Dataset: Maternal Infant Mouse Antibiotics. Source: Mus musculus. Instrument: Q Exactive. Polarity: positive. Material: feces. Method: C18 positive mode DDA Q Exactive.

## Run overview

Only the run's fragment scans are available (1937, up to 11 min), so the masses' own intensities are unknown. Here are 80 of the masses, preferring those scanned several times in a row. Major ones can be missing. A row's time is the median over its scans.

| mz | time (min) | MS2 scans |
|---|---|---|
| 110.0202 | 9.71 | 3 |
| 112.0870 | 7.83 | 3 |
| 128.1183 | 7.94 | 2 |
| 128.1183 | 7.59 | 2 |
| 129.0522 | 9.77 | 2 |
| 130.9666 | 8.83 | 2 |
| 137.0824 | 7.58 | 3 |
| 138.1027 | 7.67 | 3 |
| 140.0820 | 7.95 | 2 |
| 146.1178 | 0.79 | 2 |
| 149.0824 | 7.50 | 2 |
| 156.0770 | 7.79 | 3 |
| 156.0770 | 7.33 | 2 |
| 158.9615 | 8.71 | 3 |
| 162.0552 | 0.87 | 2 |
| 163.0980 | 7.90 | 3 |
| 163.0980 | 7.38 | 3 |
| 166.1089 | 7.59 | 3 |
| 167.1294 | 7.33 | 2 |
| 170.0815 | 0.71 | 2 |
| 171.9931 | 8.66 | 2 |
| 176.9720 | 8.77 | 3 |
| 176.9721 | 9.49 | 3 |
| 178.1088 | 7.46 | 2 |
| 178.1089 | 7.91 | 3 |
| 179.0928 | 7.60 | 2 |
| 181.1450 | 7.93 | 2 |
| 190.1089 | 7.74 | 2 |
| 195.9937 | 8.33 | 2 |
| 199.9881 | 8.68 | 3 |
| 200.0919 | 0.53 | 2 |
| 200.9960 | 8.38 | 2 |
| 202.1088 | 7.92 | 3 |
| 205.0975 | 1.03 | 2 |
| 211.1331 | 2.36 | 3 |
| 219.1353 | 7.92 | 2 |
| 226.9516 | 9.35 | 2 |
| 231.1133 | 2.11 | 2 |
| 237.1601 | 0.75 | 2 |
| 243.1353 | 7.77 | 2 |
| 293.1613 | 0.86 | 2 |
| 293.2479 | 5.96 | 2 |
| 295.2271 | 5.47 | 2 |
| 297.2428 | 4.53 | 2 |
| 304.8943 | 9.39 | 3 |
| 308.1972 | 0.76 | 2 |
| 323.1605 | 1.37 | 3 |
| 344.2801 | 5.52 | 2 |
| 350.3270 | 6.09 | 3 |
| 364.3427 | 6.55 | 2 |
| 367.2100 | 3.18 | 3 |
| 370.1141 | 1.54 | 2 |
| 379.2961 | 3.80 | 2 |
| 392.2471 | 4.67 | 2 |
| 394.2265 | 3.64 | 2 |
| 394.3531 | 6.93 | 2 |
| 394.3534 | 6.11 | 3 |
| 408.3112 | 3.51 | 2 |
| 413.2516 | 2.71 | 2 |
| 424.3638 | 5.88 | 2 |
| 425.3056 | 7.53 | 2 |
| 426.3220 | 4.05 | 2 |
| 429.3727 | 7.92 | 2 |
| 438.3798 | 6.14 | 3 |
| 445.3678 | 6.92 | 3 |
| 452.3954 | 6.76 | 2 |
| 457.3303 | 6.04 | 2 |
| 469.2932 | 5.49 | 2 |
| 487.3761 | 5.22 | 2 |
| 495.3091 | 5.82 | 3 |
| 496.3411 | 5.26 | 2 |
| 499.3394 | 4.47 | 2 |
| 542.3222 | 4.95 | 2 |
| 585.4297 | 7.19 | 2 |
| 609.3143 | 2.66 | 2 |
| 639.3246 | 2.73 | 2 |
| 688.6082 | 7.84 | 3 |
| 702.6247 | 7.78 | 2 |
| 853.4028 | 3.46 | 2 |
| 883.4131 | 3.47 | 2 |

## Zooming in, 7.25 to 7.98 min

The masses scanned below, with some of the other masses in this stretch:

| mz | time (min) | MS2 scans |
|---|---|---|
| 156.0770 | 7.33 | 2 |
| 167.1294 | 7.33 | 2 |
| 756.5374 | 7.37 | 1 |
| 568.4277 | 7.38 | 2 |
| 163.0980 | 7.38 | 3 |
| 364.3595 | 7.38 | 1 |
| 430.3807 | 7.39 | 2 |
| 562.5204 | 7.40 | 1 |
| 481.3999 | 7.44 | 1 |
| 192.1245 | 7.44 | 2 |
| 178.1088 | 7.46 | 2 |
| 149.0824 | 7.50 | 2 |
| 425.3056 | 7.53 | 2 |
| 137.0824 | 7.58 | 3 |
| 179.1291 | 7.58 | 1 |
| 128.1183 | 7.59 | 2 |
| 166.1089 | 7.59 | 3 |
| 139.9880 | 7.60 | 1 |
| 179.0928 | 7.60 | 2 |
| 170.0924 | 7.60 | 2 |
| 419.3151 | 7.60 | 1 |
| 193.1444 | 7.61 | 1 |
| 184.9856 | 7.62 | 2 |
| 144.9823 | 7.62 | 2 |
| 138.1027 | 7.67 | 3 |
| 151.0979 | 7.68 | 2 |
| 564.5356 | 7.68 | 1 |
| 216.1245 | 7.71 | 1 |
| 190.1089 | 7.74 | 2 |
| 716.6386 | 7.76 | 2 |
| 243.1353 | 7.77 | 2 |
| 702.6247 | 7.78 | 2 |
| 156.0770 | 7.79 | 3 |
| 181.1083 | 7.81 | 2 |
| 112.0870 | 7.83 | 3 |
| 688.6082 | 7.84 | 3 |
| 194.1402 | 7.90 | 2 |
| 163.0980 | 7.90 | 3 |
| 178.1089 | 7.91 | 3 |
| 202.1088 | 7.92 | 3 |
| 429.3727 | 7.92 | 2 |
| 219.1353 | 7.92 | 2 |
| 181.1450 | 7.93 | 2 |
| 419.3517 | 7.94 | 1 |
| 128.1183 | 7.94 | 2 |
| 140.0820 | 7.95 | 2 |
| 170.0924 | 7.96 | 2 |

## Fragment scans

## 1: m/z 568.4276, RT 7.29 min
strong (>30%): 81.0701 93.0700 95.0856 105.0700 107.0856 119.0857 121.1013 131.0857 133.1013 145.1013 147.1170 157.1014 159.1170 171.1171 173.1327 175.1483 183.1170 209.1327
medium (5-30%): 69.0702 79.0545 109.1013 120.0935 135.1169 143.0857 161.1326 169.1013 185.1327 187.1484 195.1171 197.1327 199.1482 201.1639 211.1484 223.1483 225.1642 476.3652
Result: Ion formula probably C36H59NO2P+. This ion alone may not settle the call.

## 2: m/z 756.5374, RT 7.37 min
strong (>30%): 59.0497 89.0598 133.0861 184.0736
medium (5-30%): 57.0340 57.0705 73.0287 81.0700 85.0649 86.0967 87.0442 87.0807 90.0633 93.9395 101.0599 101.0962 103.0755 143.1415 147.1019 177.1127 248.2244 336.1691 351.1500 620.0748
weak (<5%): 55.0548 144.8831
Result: Small ions: 147.1019 C7H15O3+, 133.0861 C6H13O3+, 103.0755 C5H11O2+, 101.0962 C6H13O+, 101.0599 C5H9O2+, 89.0598 C4H9O2+, 87.0807 C5H11O+, 87.0442 C4H7O2+, 86.0967 C5H12N+, 85.0649 C5H9O+, 81.0700 C6H9+, 73.0287 C3H5O2+, 59.0497 C3H7O+, 57.0340 C3H5O+.

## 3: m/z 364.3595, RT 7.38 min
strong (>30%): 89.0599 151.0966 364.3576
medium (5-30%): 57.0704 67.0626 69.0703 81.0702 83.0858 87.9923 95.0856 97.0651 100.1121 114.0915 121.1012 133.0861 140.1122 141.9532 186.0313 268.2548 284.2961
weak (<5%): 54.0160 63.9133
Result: Small ions: 151.0966 C6H15O4+, 133.0861 C6H13O3+, 121.1012 C9H13+, 114.0915 C6H12NO+, 100.1121 C6H14N+, 97.0651 C6H9O+, 95.0856 C7H11+, 89.0599 C4H9O2+, 83.0858 C6H11+, 81.0702 C6H9+, 69.0703 C5H9+, 57.0704 C4H9+.

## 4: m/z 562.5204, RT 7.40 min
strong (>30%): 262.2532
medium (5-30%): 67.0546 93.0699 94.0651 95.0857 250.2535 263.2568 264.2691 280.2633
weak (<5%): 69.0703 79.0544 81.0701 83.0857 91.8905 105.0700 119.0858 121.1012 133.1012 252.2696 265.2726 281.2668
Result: Tentatively the lipid Cer 36:3;O2 (C36H67NO3, [M+H]+).
Peak assignments: 67.0546 C5H7+; 69.0703 C5H9+; 79.0544 C6H7+; 81.0701 C6H9+; 93.0699 C7H9+; 94.0651 C6H8N+; 95.0857 C7H11+; 119.0858 C9H11+; 121.1012 C9H13+; 133.1012 C10H13+; 250.2535 C17H32N+; 262.2532 C18H32N+; 264.2691 C18H34N+; 280.2633 C18H34NO+

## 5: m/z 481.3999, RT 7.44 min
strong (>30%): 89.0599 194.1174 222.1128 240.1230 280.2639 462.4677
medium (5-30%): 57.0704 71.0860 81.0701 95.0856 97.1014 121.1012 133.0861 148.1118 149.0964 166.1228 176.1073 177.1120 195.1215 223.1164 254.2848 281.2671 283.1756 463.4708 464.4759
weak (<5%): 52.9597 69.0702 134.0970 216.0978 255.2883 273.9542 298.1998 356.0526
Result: Likely formula C28H49NO4 ([M+NH4]+, ion C28H53N2O4+). A better scan would help confirm this.
Peak assignments: 57.0704 C4H9+; 71.0860 C5H11+; 81.0701 C6H9+; 95.0856 C7H11+; 97.1014 C7H13+; 121.1012 C9H13+; 148.1118 C10H14N+; 149.0964 C10H13O+; 166.1228 C10H16NO+; 176.1073 C11H14NO+; 194.1174 C11H16NO2+; 222.1128 C12H16NO3+; 240.1230 C12H18NO4+; 254.2848 C17H36N+; 280.2639 C18H34NO+

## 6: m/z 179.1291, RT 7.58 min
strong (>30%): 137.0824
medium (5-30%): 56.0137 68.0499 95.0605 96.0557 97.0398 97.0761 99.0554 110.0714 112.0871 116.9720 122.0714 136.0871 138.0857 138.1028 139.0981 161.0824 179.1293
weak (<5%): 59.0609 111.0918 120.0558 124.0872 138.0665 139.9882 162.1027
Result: Likely formula C9H14N4 ([M+H]+, ion C9H15N4+).
Peak assignments: 68.0499 C4H6N+; 95.0605 C5H7N2+ loss of C4H8N2; 96.0557 C4H6N3+ loss of C5H9N; 97.0761 C5H9N2+ loss of C4H6N2; 110.0714 C5H8N3+ loss of C4H7N; 112.0871 C5H10N3+ loss of C4H5N; 120.0558 C6H6N3+ loss of C3H9N; 122.0714 C6H8N3+ loss of C3H7N; 136.0871 C7H10N3+ loss of C2H5N; 137.0824 C6H9N4+ loss of C3H6; 138.1028 C7H12N3+ loss of C2H3N; 139.0981 C6H11N4+ loss of C3H4; 179.1293 C9H15N4+ precursor

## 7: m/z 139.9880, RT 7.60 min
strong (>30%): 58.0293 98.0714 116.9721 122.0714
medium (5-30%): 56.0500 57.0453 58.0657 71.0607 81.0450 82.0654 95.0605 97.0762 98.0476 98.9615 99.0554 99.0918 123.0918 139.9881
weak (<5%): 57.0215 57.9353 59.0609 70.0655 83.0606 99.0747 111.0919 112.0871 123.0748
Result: No confident match or formula.

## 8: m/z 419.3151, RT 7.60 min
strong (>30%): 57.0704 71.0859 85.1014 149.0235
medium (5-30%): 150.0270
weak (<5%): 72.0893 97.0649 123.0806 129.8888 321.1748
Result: Small ions: 85.1014 C6H13+, 71.0859 C5H11+, 57.0704 C4H9+. Candidate ion formulas, none certain: C26H43O4+ 0.46. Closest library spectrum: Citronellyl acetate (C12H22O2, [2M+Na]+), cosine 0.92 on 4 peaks; too weak to name it.

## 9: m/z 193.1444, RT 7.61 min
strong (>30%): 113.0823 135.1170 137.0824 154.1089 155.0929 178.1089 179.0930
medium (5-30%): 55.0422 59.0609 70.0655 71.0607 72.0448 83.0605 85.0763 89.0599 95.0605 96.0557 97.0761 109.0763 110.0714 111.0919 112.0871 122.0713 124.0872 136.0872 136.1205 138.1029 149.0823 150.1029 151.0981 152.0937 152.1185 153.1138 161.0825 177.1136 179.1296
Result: Precursor loses C3H6 to 151.0981, C4H8 to 137.0824. Small ions: 153.1138 C7H13N4+, 152.1185 C8H14N3+, 151.0981 C7H11N4+, 150.1029 C8H12N3+, 149.0823 C7H9N4+, 138.1029 C7H12N3+, 137.0824 C6H9N4+, 136.0872 C7H10N3+, 135.1170 C10H15+, 124.0872 C6H10N3+, 122.0713 C6H8N3+, 113.0823 C4H9N4+, 112.0871 C5H10N3+, 111.0919 C6H11N2+, 110.0714 C5H8N3+, 109.0763 C6H9N2+, 97.0761 C5H9N2+, 96.0557 C4H6N3+, 95.0605 C5H7N2+, 89.0599 C4H9O2+, 85.0763 C4H9N2+, 83.0605 C4H7N2+, 71.0607 C3H7N2+, 70.0655 C4H8N+, 59.0609 C2H7N2+.

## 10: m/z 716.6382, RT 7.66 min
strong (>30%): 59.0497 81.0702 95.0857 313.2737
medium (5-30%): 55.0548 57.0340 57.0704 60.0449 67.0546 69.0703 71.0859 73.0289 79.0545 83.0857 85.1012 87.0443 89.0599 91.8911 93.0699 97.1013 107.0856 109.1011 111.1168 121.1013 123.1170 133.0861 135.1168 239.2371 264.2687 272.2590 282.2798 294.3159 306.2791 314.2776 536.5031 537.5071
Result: Small ions: 135.1168 C10H15+, 133.0861 C6H13O3+, 123.1170 C9H15+, 121.1013 C9H13+, 111.1168 C8H15+, 109.1011 C8H13+, 107.0856 C8H11+, 97.1013 C7H13+, 95.0857 C7H11+, 93.0699 C7H9+, 89.0599 C4H9O2+, 87.0443 C4H7O2+, 85.1012 C6H13+, 83.0857 C6H11+, 81.0702 C6H9+, 79.0545 C6H7+, 73.0289 C3H5O2+, 71.0859 C5H11+, 69.0703 C5H9+, 67.0546 C5H7+, 60.0449 C2H6NO+, 59.0497 C3H7O+, 57.0704 C4H9+, 57.0340 C3H5O+, 55.0548 C4H7+.

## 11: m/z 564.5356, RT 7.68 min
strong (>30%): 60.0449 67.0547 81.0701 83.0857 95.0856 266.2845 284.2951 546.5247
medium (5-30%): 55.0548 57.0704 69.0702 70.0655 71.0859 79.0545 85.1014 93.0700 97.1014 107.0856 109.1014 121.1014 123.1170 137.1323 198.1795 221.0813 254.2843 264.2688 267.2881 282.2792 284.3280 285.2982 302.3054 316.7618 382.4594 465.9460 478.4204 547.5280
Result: Tentatively the lipid Cer 36:2;O2 (C36H69NO3, [M+H]+).
Peak assignments: 55.0548 C4H7+; 57.0704 C4H9+; 60.0449 C2H6NO+; 67.0547 C5H7+; 69.0702 C5H9+; 70.0655 C4H8N+; 71.0859 C5H11+; 79.0545 C6H7+; 81.0701 C6H9+; 83.0857 C6H11+; 85.1014 C6H13+; 93.0700 C7H9+; 95.0856 C7H11+; 97.1014 C7H13+; 107.0856 C8H11+; 109.1014 C8H13+; 121.1014 C9H13+; 123.1170 C9H15+; 137.1323 C10H17+; 254.2843 C17H36N+; 264.2688 C18H34N+; 266.2845 C18H36N+; 282.2792 C18H36NO+; 284.2951 C18H38NO+; 302.3054 C18H40NO2+; 546.5247 C36H68NO2+ loss of H2O

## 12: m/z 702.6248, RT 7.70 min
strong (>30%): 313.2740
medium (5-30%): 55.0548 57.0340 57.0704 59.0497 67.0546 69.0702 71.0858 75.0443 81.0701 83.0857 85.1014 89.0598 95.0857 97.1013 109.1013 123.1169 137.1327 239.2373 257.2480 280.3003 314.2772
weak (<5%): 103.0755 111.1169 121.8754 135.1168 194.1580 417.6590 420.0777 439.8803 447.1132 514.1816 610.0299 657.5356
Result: Likely formula C41H80O7 ([M+NH4]+, ion C41H84NO7+).
Peak assignments: 55.0548 C4H7+; 57.0340 C3H5O+; 57.0704 C4H9+; 59.0497 C3H7O+; 67.0546 C5H7+; 69.0702 C5H9+; 71.0858 C5H11+; 75.0443 C3H7O2+; 81.0701 C6H9+; 83.0857 C6H11+; 85.1014 C6H13+; 95.0857 C7H11+; 97.1013 C7H13+; 103.0755 C5H11O2+; 109.1013 C8H13+; 111.1169 C8H15+; 123.1169 C9H15+; 137.1327 C10H17+; 239.2373 C16H31O+; 257.2480 C16H33O2+; 280.3003 C19H38N+; 313.2740 C19H37O3+

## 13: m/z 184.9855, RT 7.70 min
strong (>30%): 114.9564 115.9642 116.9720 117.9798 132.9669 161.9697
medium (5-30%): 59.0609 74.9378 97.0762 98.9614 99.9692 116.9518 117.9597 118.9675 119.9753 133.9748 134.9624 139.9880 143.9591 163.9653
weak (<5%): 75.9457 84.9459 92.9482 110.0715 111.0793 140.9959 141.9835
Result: Reads as inorganic or metal-containing ion.

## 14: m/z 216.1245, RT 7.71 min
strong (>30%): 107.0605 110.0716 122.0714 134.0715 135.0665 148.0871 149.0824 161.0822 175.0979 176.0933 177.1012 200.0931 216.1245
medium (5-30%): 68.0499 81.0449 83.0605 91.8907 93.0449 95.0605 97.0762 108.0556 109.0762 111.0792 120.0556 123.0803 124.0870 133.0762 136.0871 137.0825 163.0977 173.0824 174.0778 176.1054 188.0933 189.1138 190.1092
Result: Ion formula probably C11H14N5+. A better scan would help confirm this.
Peak assignments: 68.0499 C4H6N+; 81.0449 C4H5N2+; 83.0605 C4H7N2+; 93.0449 C5H5N2+; 95.0605 C5H7N2+; 97.0762 C5H9N2+; 107.0605 C6H7N2+; 108.0556 C5H6N3+; 109.0762 C6H9N2+; 110.0716 C5H8N3+; 120.0556 C6H6N3+ loss of C5H8N2; 122.0714 C6H8N3+ loss of C5H6N2; 124.0870 C6H10N3+ loss of C5H4N2; 133.0762 C8H9N2+ loss of C3H5N3; 134.0715 C7H8N3+ loss of C4H6N2; 135.0665 C6H7N4+ loss of C5H7N; 136.0871 C7H10N3+ loss of C4H4N2; 137.0825 C6H9N4+ loss of C5H5N; 148.0871 C8H10N3+ loss of C3H4N2; 149.0824 C7H9N4+ loss of C4H5N; 161.0822 C8H9N4+ loss of C3H5N; 163.0977 C8H11N4+ loss of C3H3N; 173.0824 C9H9N4+ loss of C2H5N; 174.0778 C8H8N5+ loss of C3H6; 175.0979 C9H11N4+ loss of C2H3N; 176.0933 C8H10N5+ loss of C3H4; 176.1054 C9H12N4+•; 177.1012 C8H11N5+•; 188.0933 C9H10N5+ loss of C2H4; 189.1138 C10H13N4+ loss of HCN; 190.1092 C9H12N5+ loss of C2H2; 200.0931 C10H10N5+ loss of CH4; 216.1245 C11H14N5+ precursor

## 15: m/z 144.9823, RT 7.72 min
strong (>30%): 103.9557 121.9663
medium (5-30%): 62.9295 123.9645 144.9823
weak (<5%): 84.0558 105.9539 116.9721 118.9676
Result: Reads as inorganic or metal-containing ion.

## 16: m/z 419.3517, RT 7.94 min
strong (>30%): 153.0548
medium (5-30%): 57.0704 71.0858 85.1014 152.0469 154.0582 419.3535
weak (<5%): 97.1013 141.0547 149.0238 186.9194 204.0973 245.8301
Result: Likely formula C27H46O3 ([M+H]+, ion C27H47O3+).
Ranked candidates for C27H46O3 [M+H]+: CCCCCCCCCCCCCCCCCCCCC1=CC(=O)C=C(OC)C1=O (in silico): 8%; COc1c(O)cc(O)cc1CCC(C)CCCC(C)CCCC(C)CCC=C(C)C: 4%; other: 88%
Peak assignments: 57.0704 C4H9+; 71.0858 C5H11+; 85.1014 C6H13+; 141.0547 C7H9O3+; 153.0548 C8H9O3+; 419.3535 C27H47O3+ precursor

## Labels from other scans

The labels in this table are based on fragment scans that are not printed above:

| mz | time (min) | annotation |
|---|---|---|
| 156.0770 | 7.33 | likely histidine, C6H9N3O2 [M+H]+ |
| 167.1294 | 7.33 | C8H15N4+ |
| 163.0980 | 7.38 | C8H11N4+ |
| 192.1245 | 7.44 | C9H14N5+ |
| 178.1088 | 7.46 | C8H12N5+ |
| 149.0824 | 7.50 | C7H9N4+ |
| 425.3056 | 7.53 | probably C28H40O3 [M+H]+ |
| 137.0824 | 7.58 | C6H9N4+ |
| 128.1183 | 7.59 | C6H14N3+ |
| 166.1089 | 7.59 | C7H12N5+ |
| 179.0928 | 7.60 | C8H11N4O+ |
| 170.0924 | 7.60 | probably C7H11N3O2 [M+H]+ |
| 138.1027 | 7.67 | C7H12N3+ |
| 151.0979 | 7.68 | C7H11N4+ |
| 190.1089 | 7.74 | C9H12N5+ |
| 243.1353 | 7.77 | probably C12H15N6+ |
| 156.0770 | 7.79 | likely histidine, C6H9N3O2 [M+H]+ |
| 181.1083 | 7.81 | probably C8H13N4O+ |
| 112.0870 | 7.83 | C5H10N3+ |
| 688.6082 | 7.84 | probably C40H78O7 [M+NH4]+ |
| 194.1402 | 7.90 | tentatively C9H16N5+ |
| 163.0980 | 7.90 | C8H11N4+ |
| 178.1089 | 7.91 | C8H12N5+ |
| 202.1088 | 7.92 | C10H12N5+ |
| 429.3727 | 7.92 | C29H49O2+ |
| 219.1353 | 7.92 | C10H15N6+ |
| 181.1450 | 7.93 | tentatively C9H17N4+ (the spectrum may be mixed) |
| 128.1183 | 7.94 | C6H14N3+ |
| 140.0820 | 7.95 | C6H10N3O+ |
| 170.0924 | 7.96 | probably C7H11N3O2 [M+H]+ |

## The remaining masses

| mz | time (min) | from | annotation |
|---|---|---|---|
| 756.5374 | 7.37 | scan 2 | unassigned |
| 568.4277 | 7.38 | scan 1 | tentatively C36H59NO2P+ |
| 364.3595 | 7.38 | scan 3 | unassigned |
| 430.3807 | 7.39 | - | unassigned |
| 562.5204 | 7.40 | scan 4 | tentatively Cer 36:3;O2, C36H67NO3 [M+H]+ |
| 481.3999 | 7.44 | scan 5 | probably C28H49NO4 [M+NH4]+ |
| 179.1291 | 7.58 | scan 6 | probably C9H14N4 [M+H]+ |
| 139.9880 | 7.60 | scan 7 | unassigned |
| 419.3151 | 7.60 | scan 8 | unassigned |
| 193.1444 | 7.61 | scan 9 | unassigned |
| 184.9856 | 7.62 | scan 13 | probably an inorganic or metal-containing ion |
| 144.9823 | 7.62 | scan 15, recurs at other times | probably an inorganic or metal-containing ion (perhaps background, or a peak's tail) |
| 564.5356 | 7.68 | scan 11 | tentatively Cer 36:2;O2, C36H69NO3 [M+H]+ |
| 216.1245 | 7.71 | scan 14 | tentatively C11H14N5+ |
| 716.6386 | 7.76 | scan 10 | unassigned |
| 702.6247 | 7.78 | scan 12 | probably C41H80O7 [M+NH4]+ |
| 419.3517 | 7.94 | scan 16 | probably C27H46O3 [M+H]+ |